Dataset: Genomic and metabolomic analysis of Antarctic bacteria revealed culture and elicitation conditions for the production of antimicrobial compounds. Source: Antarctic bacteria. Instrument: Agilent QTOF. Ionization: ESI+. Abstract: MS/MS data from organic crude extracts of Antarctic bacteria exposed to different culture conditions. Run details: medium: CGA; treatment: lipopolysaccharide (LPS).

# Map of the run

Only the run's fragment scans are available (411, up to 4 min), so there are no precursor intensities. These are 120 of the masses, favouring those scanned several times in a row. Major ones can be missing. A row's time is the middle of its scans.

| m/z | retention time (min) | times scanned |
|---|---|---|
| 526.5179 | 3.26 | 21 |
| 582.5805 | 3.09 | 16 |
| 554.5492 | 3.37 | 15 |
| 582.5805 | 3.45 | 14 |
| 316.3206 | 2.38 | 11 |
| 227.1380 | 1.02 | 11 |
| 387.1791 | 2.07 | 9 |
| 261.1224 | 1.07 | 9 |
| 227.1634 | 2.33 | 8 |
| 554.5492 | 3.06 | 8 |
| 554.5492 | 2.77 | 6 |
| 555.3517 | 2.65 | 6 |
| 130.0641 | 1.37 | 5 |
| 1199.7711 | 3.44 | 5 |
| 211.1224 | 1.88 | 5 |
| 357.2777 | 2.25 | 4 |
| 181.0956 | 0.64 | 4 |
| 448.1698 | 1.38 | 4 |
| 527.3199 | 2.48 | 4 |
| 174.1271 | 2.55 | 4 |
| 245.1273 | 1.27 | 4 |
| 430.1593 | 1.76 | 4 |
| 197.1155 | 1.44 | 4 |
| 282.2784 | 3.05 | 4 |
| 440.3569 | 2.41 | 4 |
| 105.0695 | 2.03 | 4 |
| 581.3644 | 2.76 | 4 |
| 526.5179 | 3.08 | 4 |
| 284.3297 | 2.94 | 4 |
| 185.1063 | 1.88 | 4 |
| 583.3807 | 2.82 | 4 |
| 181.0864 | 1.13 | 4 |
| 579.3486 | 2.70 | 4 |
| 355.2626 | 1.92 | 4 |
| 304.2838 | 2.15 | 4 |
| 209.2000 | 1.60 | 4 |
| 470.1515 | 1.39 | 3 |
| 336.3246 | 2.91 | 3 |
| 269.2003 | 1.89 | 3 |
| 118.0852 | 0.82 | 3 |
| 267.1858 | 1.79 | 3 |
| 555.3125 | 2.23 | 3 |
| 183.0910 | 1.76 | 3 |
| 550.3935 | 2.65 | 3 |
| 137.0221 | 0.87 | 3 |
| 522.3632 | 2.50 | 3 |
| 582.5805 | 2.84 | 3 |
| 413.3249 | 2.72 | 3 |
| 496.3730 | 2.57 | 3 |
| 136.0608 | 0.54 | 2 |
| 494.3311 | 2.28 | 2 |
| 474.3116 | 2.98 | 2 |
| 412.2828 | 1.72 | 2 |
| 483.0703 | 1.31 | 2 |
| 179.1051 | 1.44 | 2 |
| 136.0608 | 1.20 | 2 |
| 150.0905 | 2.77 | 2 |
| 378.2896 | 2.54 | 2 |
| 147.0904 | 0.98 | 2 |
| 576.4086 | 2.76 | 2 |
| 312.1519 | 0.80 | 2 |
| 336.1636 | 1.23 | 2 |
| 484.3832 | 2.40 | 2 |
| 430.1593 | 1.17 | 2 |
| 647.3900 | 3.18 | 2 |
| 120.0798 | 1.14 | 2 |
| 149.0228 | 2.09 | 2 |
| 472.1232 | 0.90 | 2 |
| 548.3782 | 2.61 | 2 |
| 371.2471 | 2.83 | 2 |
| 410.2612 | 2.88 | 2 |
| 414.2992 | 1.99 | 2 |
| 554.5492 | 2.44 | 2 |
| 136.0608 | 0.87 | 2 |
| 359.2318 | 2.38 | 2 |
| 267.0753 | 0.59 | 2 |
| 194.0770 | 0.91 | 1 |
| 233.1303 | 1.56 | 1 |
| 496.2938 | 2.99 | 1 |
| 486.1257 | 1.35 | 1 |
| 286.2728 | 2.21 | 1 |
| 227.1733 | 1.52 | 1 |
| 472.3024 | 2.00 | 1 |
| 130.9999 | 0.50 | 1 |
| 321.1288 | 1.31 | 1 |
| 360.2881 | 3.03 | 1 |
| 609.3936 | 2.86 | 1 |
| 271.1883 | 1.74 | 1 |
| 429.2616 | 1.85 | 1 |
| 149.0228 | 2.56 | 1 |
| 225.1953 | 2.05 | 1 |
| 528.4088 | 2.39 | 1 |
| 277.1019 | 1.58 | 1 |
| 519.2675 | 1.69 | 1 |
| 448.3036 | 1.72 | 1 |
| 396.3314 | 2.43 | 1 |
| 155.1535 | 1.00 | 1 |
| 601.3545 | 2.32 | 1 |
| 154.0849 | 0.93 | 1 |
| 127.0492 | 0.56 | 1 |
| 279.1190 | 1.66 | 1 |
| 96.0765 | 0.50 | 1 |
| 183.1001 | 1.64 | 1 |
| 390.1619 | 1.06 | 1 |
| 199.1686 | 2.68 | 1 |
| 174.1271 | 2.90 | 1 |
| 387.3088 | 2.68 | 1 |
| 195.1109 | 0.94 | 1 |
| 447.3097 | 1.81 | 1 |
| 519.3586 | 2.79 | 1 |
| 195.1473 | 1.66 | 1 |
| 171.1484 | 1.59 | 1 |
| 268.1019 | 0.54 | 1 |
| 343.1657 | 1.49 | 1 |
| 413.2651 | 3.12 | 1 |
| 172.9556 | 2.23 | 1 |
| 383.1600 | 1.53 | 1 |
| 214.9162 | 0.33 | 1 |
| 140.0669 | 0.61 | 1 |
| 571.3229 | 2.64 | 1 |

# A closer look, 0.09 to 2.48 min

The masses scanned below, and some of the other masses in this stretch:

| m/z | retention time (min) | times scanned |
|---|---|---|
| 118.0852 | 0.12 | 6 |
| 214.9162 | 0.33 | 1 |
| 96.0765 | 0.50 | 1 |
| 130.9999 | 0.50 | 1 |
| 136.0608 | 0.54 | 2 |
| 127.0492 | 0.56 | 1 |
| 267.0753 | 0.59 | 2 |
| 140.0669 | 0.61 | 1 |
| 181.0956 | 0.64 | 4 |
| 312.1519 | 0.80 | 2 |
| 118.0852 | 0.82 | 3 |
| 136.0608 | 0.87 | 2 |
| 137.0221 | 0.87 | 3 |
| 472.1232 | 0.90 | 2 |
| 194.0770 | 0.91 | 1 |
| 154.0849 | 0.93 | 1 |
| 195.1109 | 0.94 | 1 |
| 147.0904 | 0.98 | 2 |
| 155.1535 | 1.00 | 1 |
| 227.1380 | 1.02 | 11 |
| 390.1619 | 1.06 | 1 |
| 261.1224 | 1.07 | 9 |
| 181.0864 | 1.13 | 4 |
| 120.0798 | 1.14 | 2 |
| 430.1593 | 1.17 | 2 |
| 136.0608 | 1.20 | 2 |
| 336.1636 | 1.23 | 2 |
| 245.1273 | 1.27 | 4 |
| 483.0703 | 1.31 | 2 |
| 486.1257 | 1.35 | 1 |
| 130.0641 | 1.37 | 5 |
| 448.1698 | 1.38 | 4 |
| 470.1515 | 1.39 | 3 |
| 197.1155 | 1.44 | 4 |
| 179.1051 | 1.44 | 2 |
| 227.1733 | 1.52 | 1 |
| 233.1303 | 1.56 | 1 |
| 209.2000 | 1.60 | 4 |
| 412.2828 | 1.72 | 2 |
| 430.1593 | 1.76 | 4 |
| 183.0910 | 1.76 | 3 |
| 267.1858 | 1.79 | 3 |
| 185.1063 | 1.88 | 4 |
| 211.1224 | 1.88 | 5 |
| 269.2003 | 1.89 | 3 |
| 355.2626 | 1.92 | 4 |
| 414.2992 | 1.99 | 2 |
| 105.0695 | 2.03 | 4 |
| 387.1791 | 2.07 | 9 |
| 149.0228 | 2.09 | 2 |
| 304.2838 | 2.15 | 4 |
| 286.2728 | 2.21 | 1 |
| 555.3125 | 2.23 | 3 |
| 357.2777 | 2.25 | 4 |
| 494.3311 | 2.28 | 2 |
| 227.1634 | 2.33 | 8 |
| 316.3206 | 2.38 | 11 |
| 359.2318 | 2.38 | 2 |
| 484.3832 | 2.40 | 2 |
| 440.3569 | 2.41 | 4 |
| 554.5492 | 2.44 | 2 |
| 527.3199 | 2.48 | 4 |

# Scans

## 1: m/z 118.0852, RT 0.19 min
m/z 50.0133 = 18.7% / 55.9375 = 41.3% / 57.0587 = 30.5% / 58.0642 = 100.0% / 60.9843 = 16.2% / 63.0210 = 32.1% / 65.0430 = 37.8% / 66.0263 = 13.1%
The ion is C5H12NO2+. A better scan would help confirm this.
Peaks: m/z 58.0642 C3H8N+ (loss of C2H4O2)

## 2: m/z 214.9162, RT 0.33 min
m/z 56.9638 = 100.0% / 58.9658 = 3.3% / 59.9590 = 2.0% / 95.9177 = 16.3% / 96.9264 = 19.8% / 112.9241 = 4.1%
Likely inorganic or metal-containing ion.

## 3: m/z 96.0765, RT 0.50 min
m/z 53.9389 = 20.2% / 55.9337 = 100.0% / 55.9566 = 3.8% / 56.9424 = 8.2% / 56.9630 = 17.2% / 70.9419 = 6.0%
Likely inorganic or metal-containing ion.

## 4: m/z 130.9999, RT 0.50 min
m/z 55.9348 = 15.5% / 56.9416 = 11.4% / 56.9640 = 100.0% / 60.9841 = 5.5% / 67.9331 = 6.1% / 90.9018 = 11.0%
Likely inorganic or metal-containing ion.

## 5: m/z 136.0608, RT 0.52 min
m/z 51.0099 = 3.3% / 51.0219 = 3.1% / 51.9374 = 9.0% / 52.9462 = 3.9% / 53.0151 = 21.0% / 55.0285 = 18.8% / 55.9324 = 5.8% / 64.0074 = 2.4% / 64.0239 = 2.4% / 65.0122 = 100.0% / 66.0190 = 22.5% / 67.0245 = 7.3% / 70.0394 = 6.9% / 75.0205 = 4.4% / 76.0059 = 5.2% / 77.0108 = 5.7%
The ion is C5H6N5+. Class: Imidazopyrimidines. A better scan would help confirm this.
Peaks: m/z 65.0122 C3HN2+ (loss of C2H5N3) | m/z 55.0285 C2H3N2+ (loss of C3H3N3)

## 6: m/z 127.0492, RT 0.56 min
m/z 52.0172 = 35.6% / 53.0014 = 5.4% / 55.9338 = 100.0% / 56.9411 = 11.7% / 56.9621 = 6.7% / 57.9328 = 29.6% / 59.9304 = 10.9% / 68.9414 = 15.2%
The ion is C5H7N2O2+. A better scan would help confirm this. Some main peaks are unassigned, so the spectrum may be mixed.

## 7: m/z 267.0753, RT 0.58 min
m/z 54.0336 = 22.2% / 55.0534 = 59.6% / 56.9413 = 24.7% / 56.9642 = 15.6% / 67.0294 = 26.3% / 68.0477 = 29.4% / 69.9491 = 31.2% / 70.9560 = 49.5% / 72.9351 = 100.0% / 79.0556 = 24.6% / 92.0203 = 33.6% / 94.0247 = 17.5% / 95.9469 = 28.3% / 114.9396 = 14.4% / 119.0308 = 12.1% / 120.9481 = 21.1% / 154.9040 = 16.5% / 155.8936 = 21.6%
Ion formula probably C15H11N2O3+. A better scan would help confirm this. Some main peaks are unassigned, so the spectrum may be mixed.

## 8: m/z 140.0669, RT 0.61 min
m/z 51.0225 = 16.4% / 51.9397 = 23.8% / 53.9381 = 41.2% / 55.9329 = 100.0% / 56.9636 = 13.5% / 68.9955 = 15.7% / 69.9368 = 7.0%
The ion is C5H11NNaO2+. This ion alone may not settle the call. Some main peaks are unassigned, so the spectrum may be mixed.

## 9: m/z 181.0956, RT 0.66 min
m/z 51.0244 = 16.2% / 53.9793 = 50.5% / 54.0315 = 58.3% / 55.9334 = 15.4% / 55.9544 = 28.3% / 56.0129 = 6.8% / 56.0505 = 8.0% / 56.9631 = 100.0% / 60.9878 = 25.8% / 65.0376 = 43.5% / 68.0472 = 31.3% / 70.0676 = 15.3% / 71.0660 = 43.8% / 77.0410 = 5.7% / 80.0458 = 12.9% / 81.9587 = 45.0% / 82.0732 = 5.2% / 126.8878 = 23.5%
Ion formula probably C9H13N2O2+. A better scan would help confirm this. Some main peaks are unassigned, so the spectrum may be mixed.

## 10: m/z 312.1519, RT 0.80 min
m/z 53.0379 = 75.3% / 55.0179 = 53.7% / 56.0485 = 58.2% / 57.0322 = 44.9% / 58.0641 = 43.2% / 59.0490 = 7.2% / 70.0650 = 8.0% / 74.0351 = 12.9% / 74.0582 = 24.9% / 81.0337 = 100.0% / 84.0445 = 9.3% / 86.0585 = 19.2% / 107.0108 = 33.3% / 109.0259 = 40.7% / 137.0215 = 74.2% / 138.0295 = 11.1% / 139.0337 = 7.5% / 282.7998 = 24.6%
Fragments with one fitting formula: 86.0585 C4H8NO+, 84.0445 C4H6NO+, 74.0582 C3H8NO+, 70.0650 C4H8N+, 59.0490 C3H7O+, 58.0641 C3H8N+, 57.0322 C3H5O+, 56.0485 C3H6N+, 55.0179 C3H3O+.

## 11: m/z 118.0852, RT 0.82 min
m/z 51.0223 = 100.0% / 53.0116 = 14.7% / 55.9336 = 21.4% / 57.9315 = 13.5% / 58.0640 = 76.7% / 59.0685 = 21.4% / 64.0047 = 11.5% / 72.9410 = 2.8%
The ion is C5H12NO2+. A better scan would help confirm this.
Peaks: m/z 58.0640 C3H8N+ (loss of C2H4O2) | m/z 51.0223 C4H3+

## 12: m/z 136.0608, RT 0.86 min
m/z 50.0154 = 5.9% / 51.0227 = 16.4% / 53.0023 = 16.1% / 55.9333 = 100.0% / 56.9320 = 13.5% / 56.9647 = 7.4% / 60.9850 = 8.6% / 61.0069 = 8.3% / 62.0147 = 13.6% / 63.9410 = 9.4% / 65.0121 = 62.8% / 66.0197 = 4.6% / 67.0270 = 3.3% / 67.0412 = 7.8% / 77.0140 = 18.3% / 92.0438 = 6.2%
The ion is C5H6N5+. Some main peaks are unassigned, so the spectrum may be mixed.

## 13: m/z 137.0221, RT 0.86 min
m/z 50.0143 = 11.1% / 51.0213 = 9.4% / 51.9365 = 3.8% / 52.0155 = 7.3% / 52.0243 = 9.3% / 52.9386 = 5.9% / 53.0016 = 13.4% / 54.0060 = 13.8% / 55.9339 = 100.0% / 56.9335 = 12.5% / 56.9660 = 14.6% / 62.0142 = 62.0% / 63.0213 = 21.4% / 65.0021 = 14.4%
The ion is C7H5O3+. A better scan would help confirm this. Some main peaks are unassigned, so the spectrum may be mixed.

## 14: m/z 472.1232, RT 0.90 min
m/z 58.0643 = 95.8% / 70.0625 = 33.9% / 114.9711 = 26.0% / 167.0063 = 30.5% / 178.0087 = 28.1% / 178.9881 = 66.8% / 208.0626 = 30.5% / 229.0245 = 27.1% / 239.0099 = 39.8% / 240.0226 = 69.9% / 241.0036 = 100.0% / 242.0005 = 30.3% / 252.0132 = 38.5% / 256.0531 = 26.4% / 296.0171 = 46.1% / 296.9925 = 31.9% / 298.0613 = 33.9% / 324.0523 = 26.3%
Fragments with one fitting formula: 58.0643 C3H8N+.

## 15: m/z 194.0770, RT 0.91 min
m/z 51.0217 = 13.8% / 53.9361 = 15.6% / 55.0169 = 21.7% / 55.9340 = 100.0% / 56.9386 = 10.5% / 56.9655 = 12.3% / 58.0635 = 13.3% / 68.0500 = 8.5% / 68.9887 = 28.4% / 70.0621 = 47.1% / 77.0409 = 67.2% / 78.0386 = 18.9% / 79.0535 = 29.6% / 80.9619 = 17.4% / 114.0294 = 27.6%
Fragments with one fitting formula: 68.0500 C4H6N+, 58.0635 C3H8N+, 55.0169 C3H3O+.

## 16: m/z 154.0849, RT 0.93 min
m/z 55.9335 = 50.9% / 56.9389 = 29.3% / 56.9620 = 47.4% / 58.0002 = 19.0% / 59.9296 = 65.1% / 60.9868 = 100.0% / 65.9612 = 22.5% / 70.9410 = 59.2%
Ion formula probably C8H12NO2+. A better scan would help confirm this. Some main peaks are unassigned, so the spectrum may be mixed.

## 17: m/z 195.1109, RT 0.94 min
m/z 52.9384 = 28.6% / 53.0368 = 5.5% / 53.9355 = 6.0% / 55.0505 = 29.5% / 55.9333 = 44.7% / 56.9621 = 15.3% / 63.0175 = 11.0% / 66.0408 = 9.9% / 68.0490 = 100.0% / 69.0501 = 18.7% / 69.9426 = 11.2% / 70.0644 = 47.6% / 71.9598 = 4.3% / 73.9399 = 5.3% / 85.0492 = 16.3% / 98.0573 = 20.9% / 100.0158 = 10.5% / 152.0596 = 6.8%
The ion is C10H15N2O2+. A better scan would help confirm this. Some main peaks are unassigned, so the spectrum may be mixed.

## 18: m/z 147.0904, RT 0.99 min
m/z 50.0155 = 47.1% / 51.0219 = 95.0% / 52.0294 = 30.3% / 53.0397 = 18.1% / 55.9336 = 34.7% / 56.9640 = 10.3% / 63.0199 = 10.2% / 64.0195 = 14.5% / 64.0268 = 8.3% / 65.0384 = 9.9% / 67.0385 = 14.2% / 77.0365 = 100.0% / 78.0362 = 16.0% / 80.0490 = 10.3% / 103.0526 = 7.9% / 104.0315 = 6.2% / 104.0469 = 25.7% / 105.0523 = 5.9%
Ion C9H11N2+, likely [M+H]+ of C9H10N2; structure open. A better scan would help confirm this.
Candidates for C9H10N2 [M+H]+, with the chance of each: Dimethylbenzimidazole, Cc1cc2nc[nH]c2cc1C: 0.47 | 1,3-Dimethylpyrrolo[1,2-a]pyrazine, Cc1cn2cccc2c(C)n1: 0.05 | 3,4-Dimethylpyrrolo[1,2-a]pyrazine, Cc1ncc2cccn2c1C: 0.04 | something else: 0.44
Peaks: m/z 103.0526 C8H7+ (loss of CH4N2) | m/z 80.0490 C5H6N+ (loss of C4H5N) | m/z 65.0384 C5H5+ (loss of C4H6N2) | m/z 64.0195 C4H2N+ (loss of C5H9N) | m/z 53.0397 C4H5+ (loss of C5H6N2) | m/z 51.0219 C4H3+ (loss of C5H8N2)

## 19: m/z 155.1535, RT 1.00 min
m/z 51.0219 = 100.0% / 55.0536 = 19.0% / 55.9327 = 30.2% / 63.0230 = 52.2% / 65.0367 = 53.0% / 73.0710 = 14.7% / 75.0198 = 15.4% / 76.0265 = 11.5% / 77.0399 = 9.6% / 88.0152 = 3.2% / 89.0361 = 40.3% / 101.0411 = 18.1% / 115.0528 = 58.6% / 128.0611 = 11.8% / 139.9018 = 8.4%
The ion is C9H19N2+. A better scan would help confirm this. Some main peaks are unassigned, so the spectrum may be mixed.

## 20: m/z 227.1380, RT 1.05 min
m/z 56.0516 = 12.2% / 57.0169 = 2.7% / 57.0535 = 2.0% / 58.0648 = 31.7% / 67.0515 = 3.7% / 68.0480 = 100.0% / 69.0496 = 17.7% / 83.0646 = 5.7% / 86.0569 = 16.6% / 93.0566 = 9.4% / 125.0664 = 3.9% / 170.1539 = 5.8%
Ion C11H19N2O3+, likely [M+H]+ of C11H18N2O3; structure open. A better scan would help confirm this.
Candidates for C11H18N2O3 [M+H]+, with the chance of each: CC(C)CC1NC(=O)C2C(O)CCN2C1=O: 0.09 | cyclo(L-Leu-L-4-Hyp), CC(C)CC1NC(=O)C2CC(O)CN2C1=O: 0.08 | CCC(C)C1NC(=O)C2C(O)CCN2C1=O: 0.06 | CCC(C)C1NC(=O)C2CC(O)CN2C1=O: 0.03 | something else: 0.74
Peaks: m/z 68.0480 C4H6N+ | m/z 58.0648 C3H8N+

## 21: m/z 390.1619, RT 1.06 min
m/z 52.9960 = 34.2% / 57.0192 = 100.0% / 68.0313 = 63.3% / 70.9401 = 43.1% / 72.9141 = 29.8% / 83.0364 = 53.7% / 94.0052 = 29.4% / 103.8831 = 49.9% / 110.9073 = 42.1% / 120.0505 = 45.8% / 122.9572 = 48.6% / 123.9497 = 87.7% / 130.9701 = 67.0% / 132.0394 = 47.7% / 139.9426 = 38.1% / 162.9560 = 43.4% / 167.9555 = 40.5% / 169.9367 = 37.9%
Ion formula probably C17H25N3NaO6+. This ion alone may not settle the call. Some main peaks are unassigned, so the spectrum may be mixed.

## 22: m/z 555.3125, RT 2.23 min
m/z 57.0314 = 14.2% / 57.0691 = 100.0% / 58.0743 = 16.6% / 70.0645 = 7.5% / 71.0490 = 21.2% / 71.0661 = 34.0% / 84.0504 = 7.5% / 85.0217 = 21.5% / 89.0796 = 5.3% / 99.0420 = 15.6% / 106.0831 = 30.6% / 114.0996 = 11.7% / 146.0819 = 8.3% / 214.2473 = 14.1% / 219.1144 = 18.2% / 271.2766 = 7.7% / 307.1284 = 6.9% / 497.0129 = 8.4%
Fragments with one fitting formula: 70.0645 C4H8N+, 57.0691 C4H9+.

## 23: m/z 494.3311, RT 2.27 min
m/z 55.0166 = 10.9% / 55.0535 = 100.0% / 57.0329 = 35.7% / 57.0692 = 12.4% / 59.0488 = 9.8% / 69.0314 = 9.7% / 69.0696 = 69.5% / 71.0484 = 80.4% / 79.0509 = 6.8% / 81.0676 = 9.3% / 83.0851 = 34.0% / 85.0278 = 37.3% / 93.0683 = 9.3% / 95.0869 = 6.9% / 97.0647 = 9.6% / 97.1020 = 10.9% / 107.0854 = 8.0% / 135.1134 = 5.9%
Ion C24H48NO9+, likely [M+NH4]+ of C24H44O9; structure open.
Peaks: m/z 107.0854 C8H11+ | m/z 97.1020 C7H13+ | m/z 97.0647 C6H9O+ | m/z 95.0869 C7H11+ | m/z 93.0683 C7H9+ | m/z 85.0278 C4H5O2+ | m/z 83.0851 C6H11+ | m/z 71.0484 C4H7O+ | m/z 69.0696 C5H9+ | m/z 59.0488 C3H7O+ | m/z 57.0692 C4H9+ | m/z 57.0329 C3H5O+ | m/z 55.0535 C4H7+ | m/z 55.0166 C3H3O+

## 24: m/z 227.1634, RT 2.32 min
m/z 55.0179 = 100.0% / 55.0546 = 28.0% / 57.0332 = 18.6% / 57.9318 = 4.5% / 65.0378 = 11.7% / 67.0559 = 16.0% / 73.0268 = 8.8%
Ion C13H23O3+, likely [M+H]+ of C13H22O3; structure open.
Candidates for C13H22O3 [M+H]+, with the chance of each: 8-ethenoxyoctyl prop-2-enoate, C=COCCCCCCCCOC(=O)C=C: 0.12 | something else: 0.88
Peaks: m/z 73.0268 C3H5O2+ | m/z 65.0378 C5H5+ | m/z 57.0332 C3H5O+ | m/z 55.0546 C4H7+ | m/z 55.0179 C3H3O+

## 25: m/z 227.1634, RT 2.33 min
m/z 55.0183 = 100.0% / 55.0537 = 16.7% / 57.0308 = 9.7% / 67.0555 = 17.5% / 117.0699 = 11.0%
Ion C13H23O3+, likely [M+H]+ of C13H22O3; structure open.
Candidates for C13H22O3 [M+H]+, with the chance of each: 8-ethenoxyoctyl prop-2-enoate, C=COCCCCCCCCOC(=O)C=C: 0.12 | something else: 0.88
Peaks: m/z 117.0699 C9H9+ | m/z 67.0555 C5H7+ | m/z 55.0537 C4H7+ | m/z 55.0183 C3H3O+

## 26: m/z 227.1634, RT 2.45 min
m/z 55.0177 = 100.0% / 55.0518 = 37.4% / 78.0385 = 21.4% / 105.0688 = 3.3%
Ion C13H23O3+, likely [M+H]+ of C13H22O3; structure open.
Peaks: m/z 55.0177 C3H3O+

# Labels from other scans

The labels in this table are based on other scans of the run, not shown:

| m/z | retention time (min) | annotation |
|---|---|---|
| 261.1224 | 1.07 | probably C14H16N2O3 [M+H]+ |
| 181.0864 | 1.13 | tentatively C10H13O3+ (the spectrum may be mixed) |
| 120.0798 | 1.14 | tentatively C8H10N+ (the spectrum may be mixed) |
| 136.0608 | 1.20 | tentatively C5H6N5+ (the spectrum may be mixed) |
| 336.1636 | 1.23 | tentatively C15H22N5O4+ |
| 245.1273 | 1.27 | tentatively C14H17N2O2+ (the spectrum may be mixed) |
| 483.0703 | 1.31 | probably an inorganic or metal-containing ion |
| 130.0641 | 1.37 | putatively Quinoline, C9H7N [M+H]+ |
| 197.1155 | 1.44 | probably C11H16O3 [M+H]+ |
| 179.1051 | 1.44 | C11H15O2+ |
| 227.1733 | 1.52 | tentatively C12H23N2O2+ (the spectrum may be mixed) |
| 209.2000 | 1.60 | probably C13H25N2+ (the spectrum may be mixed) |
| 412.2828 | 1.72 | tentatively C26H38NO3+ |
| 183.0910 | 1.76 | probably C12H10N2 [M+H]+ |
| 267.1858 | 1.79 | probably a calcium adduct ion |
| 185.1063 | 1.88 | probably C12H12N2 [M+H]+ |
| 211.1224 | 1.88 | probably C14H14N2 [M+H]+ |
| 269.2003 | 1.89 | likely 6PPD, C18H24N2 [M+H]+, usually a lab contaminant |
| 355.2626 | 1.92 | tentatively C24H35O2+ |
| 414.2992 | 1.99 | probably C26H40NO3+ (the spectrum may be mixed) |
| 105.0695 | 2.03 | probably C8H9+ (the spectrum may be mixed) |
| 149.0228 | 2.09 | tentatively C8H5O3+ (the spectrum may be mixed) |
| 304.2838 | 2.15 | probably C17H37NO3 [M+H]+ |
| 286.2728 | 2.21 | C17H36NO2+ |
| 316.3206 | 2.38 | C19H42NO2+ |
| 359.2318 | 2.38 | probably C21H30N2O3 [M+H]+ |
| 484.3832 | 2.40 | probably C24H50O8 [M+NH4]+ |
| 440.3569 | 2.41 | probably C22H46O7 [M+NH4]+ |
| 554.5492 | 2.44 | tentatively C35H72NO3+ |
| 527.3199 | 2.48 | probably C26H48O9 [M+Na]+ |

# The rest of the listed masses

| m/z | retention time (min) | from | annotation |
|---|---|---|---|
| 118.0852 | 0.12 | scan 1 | probably C5H12NO2+ |
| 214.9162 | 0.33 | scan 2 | probably an inorganic or metal-containing ion |
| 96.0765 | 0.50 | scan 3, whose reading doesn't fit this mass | not assigned |
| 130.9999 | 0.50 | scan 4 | probably an inorganic or metal-containing ion |
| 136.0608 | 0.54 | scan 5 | probably C5H6N5+ |
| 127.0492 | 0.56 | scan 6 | probably C5H7N2O2+ (the spectrum may be mixed) |
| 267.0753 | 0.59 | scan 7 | tentatively C15H11N2O3+ (the spectrum may be mixed) |
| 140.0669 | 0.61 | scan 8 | probably C5H11NNaO2+ (the spectrum may be mixed) |
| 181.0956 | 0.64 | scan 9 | tentatively C9H13N2O2+ (the spectrum may be mixed) |
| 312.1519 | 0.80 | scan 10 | not assigned |
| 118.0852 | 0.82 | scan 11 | probably C5H12NO2+ |
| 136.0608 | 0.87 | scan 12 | probably C5H6N5+ (the spectrum may be mixed) |
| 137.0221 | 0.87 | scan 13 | probably C7H5O3+ (the spectrum may be mixed) |
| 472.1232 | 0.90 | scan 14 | not assigned |
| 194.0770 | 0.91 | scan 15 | not assigned |
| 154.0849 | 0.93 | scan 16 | tentatively C8H12NO2+ (the spectrum may be mixed) |
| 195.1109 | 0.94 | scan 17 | probably C10H15N2O2+ (the spectrum may be mixed) |
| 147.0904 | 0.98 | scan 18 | probably C9H10N2 [M+H]+ |
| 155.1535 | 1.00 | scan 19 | probably C9H19N2+ (the spectrum may be mixed) |
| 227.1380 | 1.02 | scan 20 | probably C11H18N2O3 [M+H]+ |
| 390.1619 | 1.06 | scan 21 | tentatively C17H25N3NaO6+ (the spectrum may be mixed) |
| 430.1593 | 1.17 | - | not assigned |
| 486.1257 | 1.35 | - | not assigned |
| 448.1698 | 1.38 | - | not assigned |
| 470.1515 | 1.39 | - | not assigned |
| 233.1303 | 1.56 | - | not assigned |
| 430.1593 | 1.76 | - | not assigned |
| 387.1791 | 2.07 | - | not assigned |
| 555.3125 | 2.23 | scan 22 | not assigned |
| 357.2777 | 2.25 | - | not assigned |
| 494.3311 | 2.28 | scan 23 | probably C24H44O9 [M+NH4]+ |
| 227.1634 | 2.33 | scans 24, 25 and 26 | probably C13H22O3 [M+H]+ |